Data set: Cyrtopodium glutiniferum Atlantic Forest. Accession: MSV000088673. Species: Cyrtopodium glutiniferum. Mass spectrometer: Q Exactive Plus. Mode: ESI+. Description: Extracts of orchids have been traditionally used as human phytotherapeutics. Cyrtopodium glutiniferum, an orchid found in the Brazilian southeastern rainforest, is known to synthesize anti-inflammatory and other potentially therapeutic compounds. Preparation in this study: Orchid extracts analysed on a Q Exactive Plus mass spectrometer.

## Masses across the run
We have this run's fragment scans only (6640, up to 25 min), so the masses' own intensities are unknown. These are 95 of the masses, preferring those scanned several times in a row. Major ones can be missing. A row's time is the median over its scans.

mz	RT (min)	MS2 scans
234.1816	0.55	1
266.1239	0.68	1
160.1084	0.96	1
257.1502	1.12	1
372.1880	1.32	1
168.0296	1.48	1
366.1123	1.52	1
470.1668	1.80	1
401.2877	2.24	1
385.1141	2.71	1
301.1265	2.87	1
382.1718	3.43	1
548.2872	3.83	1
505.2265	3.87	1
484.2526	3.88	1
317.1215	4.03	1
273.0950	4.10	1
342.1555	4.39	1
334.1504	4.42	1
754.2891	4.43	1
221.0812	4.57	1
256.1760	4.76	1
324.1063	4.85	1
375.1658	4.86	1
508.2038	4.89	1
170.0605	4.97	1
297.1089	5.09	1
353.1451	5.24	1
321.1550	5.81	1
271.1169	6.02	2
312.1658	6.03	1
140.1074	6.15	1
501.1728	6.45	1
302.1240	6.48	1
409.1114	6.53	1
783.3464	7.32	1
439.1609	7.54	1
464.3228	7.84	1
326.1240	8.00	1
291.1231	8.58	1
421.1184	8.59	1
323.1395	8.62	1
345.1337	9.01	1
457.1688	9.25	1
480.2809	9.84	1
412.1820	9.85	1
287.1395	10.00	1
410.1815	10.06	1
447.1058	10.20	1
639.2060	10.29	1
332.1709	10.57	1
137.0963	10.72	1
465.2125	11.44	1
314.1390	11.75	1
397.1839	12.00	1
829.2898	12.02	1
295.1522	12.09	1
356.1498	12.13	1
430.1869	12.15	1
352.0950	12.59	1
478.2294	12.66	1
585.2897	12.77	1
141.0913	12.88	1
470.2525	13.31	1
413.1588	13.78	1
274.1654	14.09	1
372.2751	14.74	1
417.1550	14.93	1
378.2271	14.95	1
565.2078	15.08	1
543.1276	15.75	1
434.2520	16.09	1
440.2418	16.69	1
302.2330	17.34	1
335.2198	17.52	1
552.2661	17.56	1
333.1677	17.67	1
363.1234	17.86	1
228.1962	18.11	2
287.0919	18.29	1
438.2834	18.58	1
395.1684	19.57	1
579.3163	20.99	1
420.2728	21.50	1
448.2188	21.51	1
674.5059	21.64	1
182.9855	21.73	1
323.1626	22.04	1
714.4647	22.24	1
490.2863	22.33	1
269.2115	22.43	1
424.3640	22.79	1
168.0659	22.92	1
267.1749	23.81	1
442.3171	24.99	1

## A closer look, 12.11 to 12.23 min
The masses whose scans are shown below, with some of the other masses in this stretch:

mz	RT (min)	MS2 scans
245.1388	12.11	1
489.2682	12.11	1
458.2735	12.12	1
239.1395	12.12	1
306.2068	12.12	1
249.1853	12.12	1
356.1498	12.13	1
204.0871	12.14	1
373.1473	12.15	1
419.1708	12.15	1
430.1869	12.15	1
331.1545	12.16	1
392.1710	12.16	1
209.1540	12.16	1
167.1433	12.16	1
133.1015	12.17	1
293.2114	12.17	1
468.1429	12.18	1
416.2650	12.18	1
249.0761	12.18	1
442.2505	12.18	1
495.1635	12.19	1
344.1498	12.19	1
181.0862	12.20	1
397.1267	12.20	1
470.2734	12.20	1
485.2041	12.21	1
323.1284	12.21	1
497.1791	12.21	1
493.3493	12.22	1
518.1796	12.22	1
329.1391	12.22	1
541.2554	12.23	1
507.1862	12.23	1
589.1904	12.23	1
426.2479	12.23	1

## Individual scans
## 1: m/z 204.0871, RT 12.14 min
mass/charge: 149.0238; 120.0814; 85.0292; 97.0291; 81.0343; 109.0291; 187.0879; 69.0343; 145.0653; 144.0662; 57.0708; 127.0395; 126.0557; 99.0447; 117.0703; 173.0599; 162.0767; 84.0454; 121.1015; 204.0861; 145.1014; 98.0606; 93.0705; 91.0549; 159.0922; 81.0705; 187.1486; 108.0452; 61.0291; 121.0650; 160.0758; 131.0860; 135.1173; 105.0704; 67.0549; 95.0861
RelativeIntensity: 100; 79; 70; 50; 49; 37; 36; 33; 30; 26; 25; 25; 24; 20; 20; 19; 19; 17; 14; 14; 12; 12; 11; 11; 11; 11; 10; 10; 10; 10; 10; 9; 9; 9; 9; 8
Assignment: Ion formula probably C8H14NO5+.
Chance of each structure for C8H15NO6 [M+H-H2O]+:
  N-Acetyl-glucopyranosylamine, CC(=O)NC1OC(CO)C(O)C(O)C1O (0.18)
  something else (0.82)
Peaks:
  m/z 204.0861 C8H14NO5+ (precursor)
  m/z 162.0767 C6H12NO4+ loss of C2H2O
  m/z 144.0662 C6H10NO3+ loss of C2H4O2
  m/z 127.0395 C6H7O3+ loss of C2H7NO2
  m/z 126.0557 C6H8NO2+ loss of C2H6O3
  m/z 109.0291 C6H5O2+
  m/z 108.0452 C6H6NO+
  m/z 99.0447 C5H7O2+
  m/z 98.0606 C5H8NO+
  m/z 97.0291 C5H5O2+
  m/z 95.0861 C7H11+
  m/z 93.0705 C7H9+
  m/z 91.0549 C7H7+
  m/z 85.0292 C4H5O2+
  m/z 84.0454 C4H6NO+
  m/z 81.0705 C6H9+
  m/z 81.0343 C5H5O+
  m/z 69.0343 C4H5O+
  m/z 67.0549 C5H7+
  m/z 61.0291 C2H5O2+
  m/z 57.0708 C4H9+

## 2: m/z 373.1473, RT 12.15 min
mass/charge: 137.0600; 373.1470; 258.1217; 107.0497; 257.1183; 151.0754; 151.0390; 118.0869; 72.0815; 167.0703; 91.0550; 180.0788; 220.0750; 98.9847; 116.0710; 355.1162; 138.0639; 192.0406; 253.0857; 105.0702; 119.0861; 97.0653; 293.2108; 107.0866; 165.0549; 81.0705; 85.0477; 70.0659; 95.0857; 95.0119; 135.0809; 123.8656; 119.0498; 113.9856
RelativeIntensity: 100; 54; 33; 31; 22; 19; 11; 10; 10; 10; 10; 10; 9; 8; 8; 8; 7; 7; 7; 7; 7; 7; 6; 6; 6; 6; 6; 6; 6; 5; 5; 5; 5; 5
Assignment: Ion formula probably C15H26NaO9+. Another ion of the same compound would help confirm this.
Peaks:
  m/z 373.1470 C15H26NaO9+ (precursor)
  m/z 167.0703 C9H11O3+
  m/z 165.0549 C9H9O3+
  m/z 151.0754 C9H11O2+
  m/z 151.0390 C8H7O3+
  m/z 137.0600 C8H9O2+
  m/z 135.0809 C9H11O+
  m/z 119.0861 C9H11+
  m/z 119.0498 C8H7O+
  m/z 107.0866 C8H11+
  m/z 107.0497 C7H7O+
  m/z 105.0702 C8H9+
  m/z 97.0653 C6H9O+
  m/z 95.0857 C7H11+
  m/z 91.0550 C7H7+
  m/z 81.0705 C6H9+

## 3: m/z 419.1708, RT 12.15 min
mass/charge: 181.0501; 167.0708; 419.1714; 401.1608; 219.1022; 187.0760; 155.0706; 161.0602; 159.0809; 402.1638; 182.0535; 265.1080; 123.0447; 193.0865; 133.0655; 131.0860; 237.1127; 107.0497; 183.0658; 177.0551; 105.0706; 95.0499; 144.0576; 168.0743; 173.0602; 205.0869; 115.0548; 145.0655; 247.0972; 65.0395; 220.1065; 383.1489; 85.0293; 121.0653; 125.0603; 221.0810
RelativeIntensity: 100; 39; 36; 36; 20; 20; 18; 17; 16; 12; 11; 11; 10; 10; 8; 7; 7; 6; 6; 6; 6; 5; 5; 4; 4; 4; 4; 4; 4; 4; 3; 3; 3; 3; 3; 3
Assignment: Likely formula C22H26O8 ([M+H]+, ion C22H27O8+).
Chance of each structure for C22H26O8 [M+H]+:
  syringaresinol, COc1cc(C2OCC3C(c4cc(OC)c(O)c(OC)c4)OCC23)cc(OC)c1O (0.11)
  COc1cc(C(=O)C2COC(c3cc(OC)c(O)c(OC)c3)C2C)cc(OC)c1O (in silico) (0.05)
  something else (0.84)
Peaks:
  m/z 419.1714 C22H27O8+ (precursor)
  m/z 401.1608 C22H25O7+ loss of H2O
  m/z 265.1080 C14H17O5+
  m/z 237.1127 C13H17O4+
  m/z 219.1022 C13H15O3+
  m/z 205.0869 C12H13O3+
  m/z 193.0865 C11H13O3+
  m/z 187.0760 C12H11O2+
  m/z 183.0658 C9H11O4+
  m/z 181.0501 C9H9O4+
  m/z 177.0551 C10H9O3+
  m/z 173.0602 C11H9O2+
  m/z 167.0708 C9H11O3+
  m/z 161.0602 C10H9O2+
  m/z 159.0809 C11H11O+
  m/z 155.0706 C8H11O3+
  m/z 133.0655 C9H9O+
  m/z 131.0860 C10H11+
  m/z 123.0447 C7H7O2+
  m/z 107.0497 C7H7O+
  m/z 105.0706 C8H9+
  m/z 95.0499 C6H7O+

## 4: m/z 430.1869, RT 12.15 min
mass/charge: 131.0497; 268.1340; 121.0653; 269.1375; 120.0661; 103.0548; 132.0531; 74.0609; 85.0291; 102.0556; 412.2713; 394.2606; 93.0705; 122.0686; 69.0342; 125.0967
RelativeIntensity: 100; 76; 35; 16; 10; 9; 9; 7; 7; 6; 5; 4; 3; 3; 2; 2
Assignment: Likely formula C23H27NO7 ([M+H]+, ion C23H28NO7+). Likely class: Organooxygen compounds.
Chance of each structure for C23H27NO7 [M+H]+:
  O=C(C=Cc1ccccc1)NCCc1ccc(OC2OC(CO)C(O)C(O)C2O)cc1 (in silico) (0.19)
  something else (0.81)
Peaks:
  m/z 268.1340 C17H18NO2+
  m/z 131.0497 C9H7O+
  m/z 121.0653 C8H9O+
  m/z 120.0661 C4H10NO3+
  m/z 103.0548 C8H7+
  m/z 102.0556 C4H8NO2+
  m/z 85.0291 C4H5O2+
  m/z 74.0609 C3H8NO+

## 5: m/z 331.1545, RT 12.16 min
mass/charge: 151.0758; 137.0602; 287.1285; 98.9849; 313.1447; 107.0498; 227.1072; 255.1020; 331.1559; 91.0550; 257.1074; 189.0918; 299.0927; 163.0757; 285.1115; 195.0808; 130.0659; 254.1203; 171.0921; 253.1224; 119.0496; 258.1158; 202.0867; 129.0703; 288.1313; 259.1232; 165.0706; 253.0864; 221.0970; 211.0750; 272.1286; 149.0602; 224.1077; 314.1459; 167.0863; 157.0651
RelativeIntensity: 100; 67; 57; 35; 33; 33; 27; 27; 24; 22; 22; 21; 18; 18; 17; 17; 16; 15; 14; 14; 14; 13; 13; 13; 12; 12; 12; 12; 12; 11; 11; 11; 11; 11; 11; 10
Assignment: Likely formula C19H22O5 ([M+H]+, ion C19H23O5+).
Peaks:
  m/z 331.1559 C19H23O5+ (precursor)
  m/z 313.1447 C19H21O4+ loss of H2O
  m/z 287.1285 C17H19O4+ loss of C2H4O
  m/z 255.1020 C16H15O3+ loss of C3H8O2
  m/z 253.0864 C16H13O3+
  m/z 227.1072 C15H15O2+
  m/z 221.0970 C16H13O+
  m/z 195.0808 C14H11O+
  m/z 189.0918 C12H13O2+
  m/z 167.0863 C13H11+
  m/z 165.0706 C13H9+
  m/z 163.0757 C10H11O2+
  m/z 157.0651 C11H9O+
  m/z 151.0758 C9H11O2+
  m/z 149.0602 C9H9O2+
  m/z 137.0602 C8H9O2+
  m/z 129.0703 C10H9+
  m/z 119.0496 C8H7O+
  m/z 107.0498 C7H7O+
  m/z 91.0550 C7H7+

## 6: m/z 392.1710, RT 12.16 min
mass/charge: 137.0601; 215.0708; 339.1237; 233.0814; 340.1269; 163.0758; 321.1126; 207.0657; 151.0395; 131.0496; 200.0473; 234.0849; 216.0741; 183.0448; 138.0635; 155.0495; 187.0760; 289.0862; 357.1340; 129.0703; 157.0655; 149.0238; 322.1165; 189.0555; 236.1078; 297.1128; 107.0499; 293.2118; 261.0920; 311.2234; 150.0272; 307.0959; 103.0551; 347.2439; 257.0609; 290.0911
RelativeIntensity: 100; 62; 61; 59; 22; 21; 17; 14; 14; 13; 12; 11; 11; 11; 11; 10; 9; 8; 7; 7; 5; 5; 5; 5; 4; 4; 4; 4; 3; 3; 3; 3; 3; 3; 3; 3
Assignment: Likely formula C20H22O7 ([M+NH4]+, ion C20H26NO7+).
Chance of each structure for C20H22O7 [M+NH4]+:
  Hydroxymatairesinol, COc1cc(CC2C(=O)OCC2C(O)c2ccc(O)c(OC)c2)ccc1O (0.12)
  COc1cc(CC2COC(=O)C2C(O)c2ccc(O)c(OC)c2)ccc1O (0.05)
  something else (0.83)
Peaks:
  m/z 357.1340 C20H21O6+ loss of H2O + NH3
  m/z 339.1237 C20H19O5+ loss of 2 H2O + NH3
  m/z 297.1128 C18H17O4+
  m/z 233.0814 C13H13O4+
  m/z 215.0708 C13H11O3+
  m/z 207.0657 C11H11O4+
  m/z 200.0473 C12H8O3+•
  m/z 189.0555 C11H9O3+
  m/z 187.0760 C12H11O2+
  m/z 183.0448 C12H7O2+
  m/z 163.0758 C10H11O2+
  m/z 157.0655 C11H9O+
  m/z 155.0495 C11H7O+
  m/z 151.0395 C8H7O3+
  m/z 149.0238 C8H5O3+
  m/z 137.0601 C8H9O2+
  m/z 131.0496 C9H7O+
  m/z 129.0703 C10H9+
  m/z 107.0499 C7H7O+

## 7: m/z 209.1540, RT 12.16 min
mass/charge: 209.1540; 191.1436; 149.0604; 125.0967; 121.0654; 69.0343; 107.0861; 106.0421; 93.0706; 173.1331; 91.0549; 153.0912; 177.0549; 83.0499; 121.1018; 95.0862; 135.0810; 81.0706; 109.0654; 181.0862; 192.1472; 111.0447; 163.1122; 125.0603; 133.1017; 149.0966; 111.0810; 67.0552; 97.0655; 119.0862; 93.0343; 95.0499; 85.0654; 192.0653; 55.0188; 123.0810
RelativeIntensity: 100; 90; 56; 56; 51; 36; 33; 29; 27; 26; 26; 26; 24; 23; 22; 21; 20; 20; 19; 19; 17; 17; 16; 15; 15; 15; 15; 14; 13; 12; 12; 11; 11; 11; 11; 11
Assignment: Likely formula C13H20O2 ([M+H]+, ion C13H21O2+).
Peaks:
  m/z 209.1540 C13H21O2+ (precursor)
  m/z 191.1436 C13H19O+ loss of H2O
  m/z 173.1331 C13H17+ loss of 2 H2O
  m/z 163.1122 C11H15O+ loss of C2H6O
  m/z 153.0912 C9H13O2+ loss of C4H8
  m/z 149.0966 C10H13O+ loss of C3H8O
  m/z 135.0810 C9H11O+ loss of C4H10O
  m/z 133.1017 C10H13+ loss of C3H8O2
  m/z 125.0967 C8H13O+ loss of C5H8O
  m/z 125.0603 C7H9O2+ loss of C6H12
  m/z 123.0810 C8H11O+ loss of C5H10O
  m/z 121.1018 C9H13+ loss of C4H8O2
  m/z 121.0654 C8H9O+ loss of C5H12O
  m/z 119.0862 C9H11+ loss of C4H10O2
  m/z 111.0810 C7H11O+ loss of C6H10O
  m/z 111.0447 C6H7O2+ loss of C7H14
  m/z 109.0654 C7H9O+
  m/z 107.0861 C8H11+
  m/z 106.0421 C7H6O+•
  m/z 97.0655 C6H9O+
  m/z 95.0862 C7H11+
  m/z 95.0499 C6H7O+
  m/z 93.0706 C7H9+
  m/z 93.0343 C6H5O+
  m/z 91.0549 C7H7+
  m/z 85.0654 C5H9O+
  m/z 83.0499 C5H7O+
  m/z 81.0706 C6H9+
  m/z 69.0343 C4H5O+
  m/z 67.0552 C5H7+
  m/z 55.0188 C3H3O+

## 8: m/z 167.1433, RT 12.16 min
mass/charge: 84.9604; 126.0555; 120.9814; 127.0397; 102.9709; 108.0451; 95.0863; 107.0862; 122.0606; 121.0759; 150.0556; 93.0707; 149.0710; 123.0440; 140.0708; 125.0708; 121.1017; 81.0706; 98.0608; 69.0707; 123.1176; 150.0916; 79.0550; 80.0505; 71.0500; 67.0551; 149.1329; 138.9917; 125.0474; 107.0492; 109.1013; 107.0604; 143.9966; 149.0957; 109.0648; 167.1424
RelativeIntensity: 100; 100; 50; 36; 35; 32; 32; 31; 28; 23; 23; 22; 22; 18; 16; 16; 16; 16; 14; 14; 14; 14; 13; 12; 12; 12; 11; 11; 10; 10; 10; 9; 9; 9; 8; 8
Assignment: Likely formula C11H18O ([M+H]+, ion C11H19O+). Some main peaks are unassigned, so the spectrum may be mixed.

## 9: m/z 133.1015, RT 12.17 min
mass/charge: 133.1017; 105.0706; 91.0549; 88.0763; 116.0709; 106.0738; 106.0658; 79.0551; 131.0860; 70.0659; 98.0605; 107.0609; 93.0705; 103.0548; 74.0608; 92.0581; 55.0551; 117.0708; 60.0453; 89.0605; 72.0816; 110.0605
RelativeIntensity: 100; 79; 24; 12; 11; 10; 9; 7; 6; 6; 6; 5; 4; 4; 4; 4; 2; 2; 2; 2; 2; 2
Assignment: Composition C10H13+; not identified further. Likely class: Benzene and substituted derivatives.
Peaks:
  m/z 133.1017 C10H13+ (precursor)
  m/z 105.0706 C8H9+ loss of C2H4
  m/z 103.0548 C8H7+ loss of C2H6
  m/z 93.0705 C7H9+ loss of C3H4
  m/z 91.0549 C7H7+ loss of C3H6
  m/z 79.0551 C6H7+ loss of C4H6

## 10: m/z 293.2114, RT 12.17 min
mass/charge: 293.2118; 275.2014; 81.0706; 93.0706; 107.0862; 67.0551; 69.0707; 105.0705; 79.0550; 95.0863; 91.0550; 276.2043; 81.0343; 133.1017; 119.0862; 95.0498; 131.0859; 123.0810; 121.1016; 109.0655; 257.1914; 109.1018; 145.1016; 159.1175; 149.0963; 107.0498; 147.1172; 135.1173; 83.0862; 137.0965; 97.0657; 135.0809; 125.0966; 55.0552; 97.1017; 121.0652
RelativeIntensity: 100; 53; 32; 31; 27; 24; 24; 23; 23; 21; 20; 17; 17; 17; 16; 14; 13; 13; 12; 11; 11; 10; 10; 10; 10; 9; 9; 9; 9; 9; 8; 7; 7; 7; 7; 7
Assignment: Composition C18H29O3+; not identified further.
Peaks:
  m/z 293.2118 C18H29O3+ (precursor)
  m/z 275.2014 C18H27O2+ loss of H2O
  m/z 257.1914 C18H25O+ loss of 2 H2O
  m/z 159.1175 C12H15+
  m/z 149.0963 C10H13O+
  m/z 147.1172 C11H15+
  m/z 145.1016 C11H13+
  m/z 137.0965 C9H13O+
  m/z 135.1173 C10H15+
  m/z 135.0809 C9H11O+
  m/z 133.1017 C10H13+
  m/z 131.0859 C10H11+
  m/z 125.0966 C8H13O+
  m/z 123.0810 C8H11O+
  m/z 121.1016 C9H13+
  m/z 121.0652 C8H9O+
  m/z 119.0862 C9H11+
  m/z 109.1018 C8H13+
  m/z 109.0655 C7H9O+
  m/z 107.0862 C8H11+
  m/z 107.0498 C7H7O+
  m/z 105.0705 C8H9+
  m/z 97.1017 C7H13+
  m/z 97.0657 C6H9O+
  m/z 95.0863 C7H11+
  m/z 95.0498 C6H7O+
  m/z 93.0706 C7H9+
  m/z 91.0550 C7H7+
  m/z 83.0862 C6H11+
  m/z 81.0706 C6H9+
  m/z 81.0343 C5H5O+
  m/z 79.0550 C6H7+
  m/z 69.0707 C5H9+
  m/z 67.0551 C5H7+
  m/z 55.0552 C4H7+

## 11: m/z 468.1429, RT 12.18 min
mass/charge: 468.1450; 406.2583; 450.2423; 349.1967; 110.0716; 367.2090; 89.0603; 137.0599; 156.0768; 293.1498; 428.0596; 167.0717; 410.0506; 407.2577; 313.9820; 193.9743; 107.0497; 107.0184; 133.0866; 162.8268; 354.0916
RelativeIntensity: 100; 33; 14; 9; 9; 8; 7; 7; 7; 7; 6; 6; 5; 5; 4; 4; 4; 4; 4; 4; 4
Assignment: Comes out with scan 4, and together they fit one molecule, C23H27NO7, as [M+H]+ there and [M+K]+ here. The ion is then C23H27KNO7+.

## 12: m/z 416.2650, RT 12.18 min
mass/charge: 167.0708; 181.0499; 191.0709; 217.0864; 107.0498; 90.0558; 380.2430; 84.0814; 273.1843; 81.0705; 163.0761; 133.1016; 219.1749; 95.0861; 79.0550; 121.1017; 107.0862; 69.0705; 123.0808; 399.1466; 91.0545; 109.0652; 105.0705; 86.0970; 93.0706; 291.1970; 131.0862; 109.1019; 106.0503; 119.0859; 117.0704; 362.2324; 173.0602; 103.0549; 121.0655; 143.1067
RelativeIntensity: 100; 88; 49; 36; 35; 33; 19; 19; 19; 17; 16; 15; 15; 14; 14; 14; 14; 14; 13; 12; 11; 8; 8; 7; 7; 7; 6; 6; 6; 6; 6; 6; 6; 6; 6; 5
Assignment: Likely formula C21H37NO7 ([M+H]+, ion C21H38NO7+).
Peaks:
  m/z 291.1970 C18H27O3+
  m/z 219.1749 C15H23O+
  m/z 217.0864 C13H13O3+
  m/z 191.0709 C11H11O3+
  m/z 181.0499 C9H9O4+
  m/z 173.0602 C11H9O2+
  m/z 167.0708 C9H11O3+
  m/z 163.0761 C10H11O2+
  m/z 143.1067 C8H15O2+
  m/z 133.1016 C10H13+
  m/z 131.0862 C10H11+
  m/z 123.0808 C8H11O+
  m/z 121.1017 C9H13+
  m/z 121.0655 C8H9O+
  m/z 119.0859 C9H11+
  m/z 117.0704 C9H9+
  m/z 109.1019 C8H13+
  m/z 109.0652 C7H9O+
  m/z 107.0862 C8H11+
  m/z 107.0498 C7H7O+
  m/z 106.0503 C3H8NO3+
  m/z 105.0705 C8H9+
  m/z 103.0549 C8H7+
  m/z 95.0861 C7H11+
  m/z 93.0706 C7H9+
  m/z 91.0545 C7H7+
  m/z 90.0558 C3H8NO2+
  m/z 86.0970 C5H12N+
  m/z 84.0814 C5H10N+
  m/z 81.0705 C6H9+
  m/z 79.0550 C6H7+
  m/z 69.0705 C5H9+

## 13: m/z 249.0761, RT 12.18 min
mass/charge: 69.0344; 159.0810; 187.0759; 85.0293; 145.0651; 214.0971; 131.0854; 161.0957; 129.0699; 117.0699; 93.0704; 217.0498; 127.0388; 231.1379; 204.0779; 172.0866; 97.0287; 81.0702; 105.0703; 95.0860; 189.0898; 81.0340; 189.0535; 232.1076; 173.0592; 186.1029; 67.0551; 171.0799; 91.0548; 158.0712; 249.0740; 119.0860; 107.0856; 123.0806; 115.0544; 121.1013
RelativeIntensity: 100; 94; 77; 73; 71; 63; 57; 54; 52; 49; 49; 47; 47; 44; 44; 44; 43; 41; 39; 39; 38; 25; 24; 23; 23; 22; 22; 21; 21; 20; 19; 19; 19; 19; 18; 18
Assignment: Composition C13H13O5+; not identified further.
Peaks:
  m/z 217.0498 C12H9O4+ loss of CH4O
  m/z 187.0759 C12H11O2+ loss of CH2O3
  m/z 159.0810 C11H11O+ loss of C2H2O4
  m/z 145.0651 C10H9O+
  m/z 131.0854 C10H11+
  m/z 129.0699 C10H9+
  m/z 127.0388 C6H7O3+
  m/z 119.0860 C9H11+
  m/z 117.0699 C9H9+
  m/z 115.0544 C9H7+
  m/z 105.0703 C8H9+
  m/z 97.0287 C5H5O2+
  m/z 93.0704 C7H9+
  m/z 91.0548 C7H7+
  m/z 85.0293 C4H5O2+
  m/z 81.0702 C6H9+
  m/z 81.0340 C5H5O+
  m/z 69.0344 C4H5O+
  m/z 67.0551 C5H7+

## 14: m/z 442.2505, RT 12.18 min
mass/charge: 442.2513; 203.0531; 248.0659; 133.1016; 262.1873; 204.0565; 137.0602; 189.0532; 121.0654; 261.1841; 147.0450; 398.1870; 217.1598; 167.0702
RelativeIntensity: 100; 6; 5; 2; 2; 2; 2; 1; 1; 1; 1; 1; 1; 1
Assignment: Losses from the precursor: C6H12O6 to 262.1873. Low-mass fragments fit 133.1016 C10H13+, 121.0654 C8H9O+.

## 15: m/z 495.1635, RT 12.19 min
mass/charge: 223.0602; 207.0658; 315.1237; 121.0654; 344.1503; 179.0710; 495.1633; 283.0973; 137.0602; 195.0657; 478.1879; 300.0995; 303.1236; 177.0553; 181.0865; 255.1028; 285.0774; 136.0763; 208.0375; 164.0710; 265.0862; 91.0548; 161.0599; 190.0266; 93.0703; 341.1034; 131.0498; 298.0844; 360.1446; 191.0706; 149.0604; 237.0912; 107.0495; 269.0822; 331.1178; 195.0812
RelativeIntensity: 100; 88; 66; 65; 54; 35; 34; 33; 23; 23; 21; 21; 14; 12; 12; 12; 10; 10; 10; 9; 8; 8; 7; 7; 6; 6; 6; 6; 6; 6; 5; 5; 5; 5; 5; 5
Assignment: Low-mass fragments fit 136.0763 C8H10NO+, 121.0654 C8H9O+, 107.0495 C7H7O+, 93.0703 C7H9+, 91.0548 C7H7+.

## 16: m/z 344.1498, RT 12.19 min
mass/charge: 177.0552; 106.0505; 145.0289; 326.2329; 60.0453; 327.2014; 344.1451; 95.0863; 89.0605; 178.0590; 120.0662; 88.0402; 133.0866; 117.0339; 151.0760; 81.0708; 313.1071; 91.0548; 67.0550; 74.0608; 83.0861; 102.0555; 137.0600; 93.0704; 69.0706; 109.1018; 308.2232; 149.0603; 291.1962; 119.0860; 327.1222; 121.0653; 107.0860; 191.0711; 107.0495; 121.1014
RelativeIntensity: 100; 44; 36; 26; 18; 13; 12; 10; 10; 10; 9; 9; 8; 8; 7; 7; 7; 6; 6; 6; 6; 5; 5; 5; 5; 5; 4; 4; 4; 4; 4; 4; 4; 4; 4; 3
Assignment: [M+H]+ of C19H21NO5: n-feruloyl-3-methoxytyramine, COc1cc(C=CC(=O)NCCc2ccc(O)c(OC)c2)ccc1O, or an isomer much like it.
Peaks:
  m/z 177.0552 C10H9O3+
  m/z 151.0760 C9H11O2+
  m/z 149.0603 C9H9O2+
  m/z 145.0289 C9H5O2+
  m/z 137.0600 C8H9O2+
  m/z 120.0662 C4H10NO3+
  m/z 119.0860 C9H11+
  m/z 117.0339 C8H5O+
  m/z 109.1018 C8H13+
  m/z 106.0505 C3H8NO3+
  m/z 102.0555 C4H8NO2+
  m/z 95.0863 C7H11+
  m/z 93.0704 C7H9+
  m/z 91.0548 C7H7+
  m/z 88.0402 C3H6NO2+
  m/z 83.0861 C6H11+
  m/z 81.0708 C6H9+
  m/z 74.0608 C3H8NO+
  m/z 69.0706 C5H9+
  m/z 67.0550 C5H7+
  m/z 60.0453 C2H6NO+

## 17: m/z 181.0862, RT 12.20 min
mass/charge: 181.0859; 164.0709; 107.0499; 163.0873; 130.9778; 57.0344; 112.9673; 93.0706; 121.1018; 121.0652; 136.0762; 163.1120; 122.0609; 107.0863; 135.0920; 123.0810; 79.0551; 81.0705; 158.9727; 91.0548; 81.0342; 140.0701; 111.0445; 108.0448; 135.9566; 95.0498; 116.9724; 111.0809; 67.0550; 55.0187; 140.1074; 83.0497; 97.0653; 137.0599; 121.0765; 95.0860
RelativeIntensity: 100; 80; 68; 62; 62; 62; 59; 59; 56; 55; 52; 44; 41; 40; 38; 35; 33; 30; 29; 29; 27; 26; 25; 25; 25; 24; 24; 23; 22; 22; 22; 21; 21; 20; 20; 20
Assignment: Ion formula probably C10H13O3+.
Peaks:
  m/z 181.0859 C10H13O3+ (precursor)
  m/z 137.0599 C8H9O2+ loss of C2H4O
  m/z 123.0810 C8H11O+ loss of C2H2O2
  m/z 121.0652 C8H9O+ loss of C2H4O2
  m/z 111.0809 C7H11O+ loss of C3H2O2
  m/z 111.0445 C6H7O2+ loss of C4H6O
  m/z 107.0863 C8H11+ loss of C2H2O3
  m/z 107.0499 C7H7O+ loss of C3H6O2
  m/z 97.0653 C6H9O+ loss of C4H4O2
  m/z 95.0860 C7H11+ loss of C3H2O3
  m/z 95.0498 C6H7O+ loss of C4H6O2
  m/z 93.0706 C7H9+ loss of C3H4O3
  m/z 91.0548 C7H7+ loss of C3H6O3
  m/z 83.0497 C5H7O+ loss of C5H6O2
  m/z 81.0705 C6H9+
  m/z 81.0342 C5H5O+
  m/z 79.0551 C6H7+
  m/z 67.0550 C5H7+
  m/z 57.0344 C3H5O+
  m/z 55.0187 C3H3O+

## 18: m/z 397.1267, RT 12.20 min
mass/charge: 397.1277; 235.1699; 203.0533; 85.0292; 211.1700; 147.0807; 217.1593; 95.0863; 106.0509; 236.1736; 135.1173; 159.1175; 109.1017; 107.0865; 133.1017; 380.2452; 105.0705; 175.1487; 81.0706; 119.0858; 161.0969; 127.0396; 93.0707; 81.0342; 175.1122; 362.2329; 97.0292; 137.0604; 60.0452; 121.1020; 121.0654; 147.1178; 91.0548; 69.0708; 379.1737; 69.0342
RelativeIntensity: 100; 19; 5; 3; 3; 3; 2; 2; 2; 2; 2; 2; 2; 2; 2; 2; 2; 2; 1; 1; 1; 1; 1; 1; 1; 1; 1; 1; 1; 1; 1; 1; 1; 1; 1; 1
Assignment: Comes out with scan 6, and together they fit one molecule, C20H22O7, as [M+NH4]+ there and [M+Na]+ here. The ion is then C20H22NaO7+.

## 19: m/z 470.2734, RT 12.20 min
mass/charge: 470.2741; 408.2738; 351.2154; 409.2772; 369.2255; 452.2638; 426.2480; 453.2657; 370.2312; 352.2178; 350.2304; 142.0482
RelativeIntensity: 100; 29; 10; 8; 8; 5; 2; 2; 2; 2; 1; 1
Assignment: Likely formula C22H41NO8 ([M+Na]+, ion C22H41NNaO8+).
Chance of each structure for C22H41NO8 [M+Na]+:
  CC(O)C(NC(=O)CCCCCCCCCCCOC1OC(C)C(O)CC1O)C(=O)O (in silico) (0.06)
  CC(CCCCCCCCCC(=O)NC(C(=O)O)C(C)O)OC1OC(C)C(O)CC1O (in silico) (0.05)
  something else (0.89)
Peaks:
  m/z 470.2741 C22H41NNaO8+ (precursor)
  m/z 452.2638 C22H39NNaO7+ loss of H2O
  m/z 426.2480 C20H37NNaO7+ loss of C2H4O
  m/z 408.2738 C21H39NNaO5+ loss of CH2O3
  m/z 351.2154 C18H32NaO5+

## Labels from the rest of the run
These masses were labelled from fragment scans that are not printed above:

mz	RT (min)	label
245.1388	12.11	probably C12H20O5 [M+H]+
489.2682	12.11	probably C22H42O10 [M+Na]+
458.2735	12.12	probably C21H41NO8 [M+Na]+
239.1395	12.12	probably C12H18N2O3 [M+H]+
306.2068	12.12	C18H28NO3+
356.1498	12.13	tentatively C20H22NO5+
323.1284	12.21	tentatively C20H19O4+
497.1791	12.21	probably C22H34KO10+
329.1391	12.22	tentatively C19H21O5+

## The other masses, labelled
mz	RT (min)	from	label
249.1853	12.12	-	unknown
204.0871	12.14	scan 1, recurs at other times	tentatively C8H14NO5+ (perhaps background, or a peak's tail)
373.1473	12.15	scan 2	tentatively C15H26NaO9+
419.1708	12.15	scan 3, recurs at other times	probably C22H26O8 [M+H]+ (perhaps background, or a peak's tail)
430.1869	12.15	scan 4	probably C23H27NO7 [M+H]+
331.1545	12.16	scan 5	probably C19H22O5 [M+H]+
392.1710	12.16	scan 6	probably C20H22O7 [M+NH4]+
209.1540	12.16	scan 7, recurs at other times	probably C13H20O2 [M+H]+ (perhaps background, or a peak's tail)
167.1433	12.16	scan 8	probably C11H18O [M+H]+ (the spectrum may be mixed)
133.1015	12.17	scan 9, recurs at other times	C10H13+ (perhaps background, or a peak's tail)
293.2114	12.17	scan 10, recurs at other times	C18H29O3+ (perhaps background, or a peak's tail)
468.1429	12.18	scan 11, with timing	probably [M+K]+ of the molecule that gives 430.1869 (C23H27NO7)
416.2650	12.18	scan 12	probably C21H37NO7 [M+H]+
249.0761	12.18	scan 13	C13H13O5+
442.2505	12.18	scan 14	unknown
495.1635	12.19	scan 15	unknown
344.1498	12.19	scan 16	n-feruloyl-3-methoxytyramine or an isomer, C19H21NO5 [M+H]+
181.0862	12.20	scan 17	tentatively C10H13O3+
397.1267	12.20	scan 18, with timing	probably [M+Na]+ of the molecule that gives 392.1710 (C20H22O7)
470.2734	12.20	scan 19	probably C22H41NO8 [M+Na]+
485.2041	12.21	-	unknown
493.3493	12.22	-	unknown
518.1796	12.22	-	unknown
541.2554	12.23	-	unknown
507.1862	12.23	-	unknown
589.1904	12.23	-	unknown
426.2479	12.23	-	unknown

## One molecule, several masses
- At 12.15 min, 2 masses probably come from one molecule, C23H27NO7: 430.1869 [M+H]+ and 468.1429 [M+K]+.
- At 12.16 min, 2 masses probably come from one molecule, C20H22O7: 392.1710 [M+NH4]+ and 397.1267 [M+Na]+.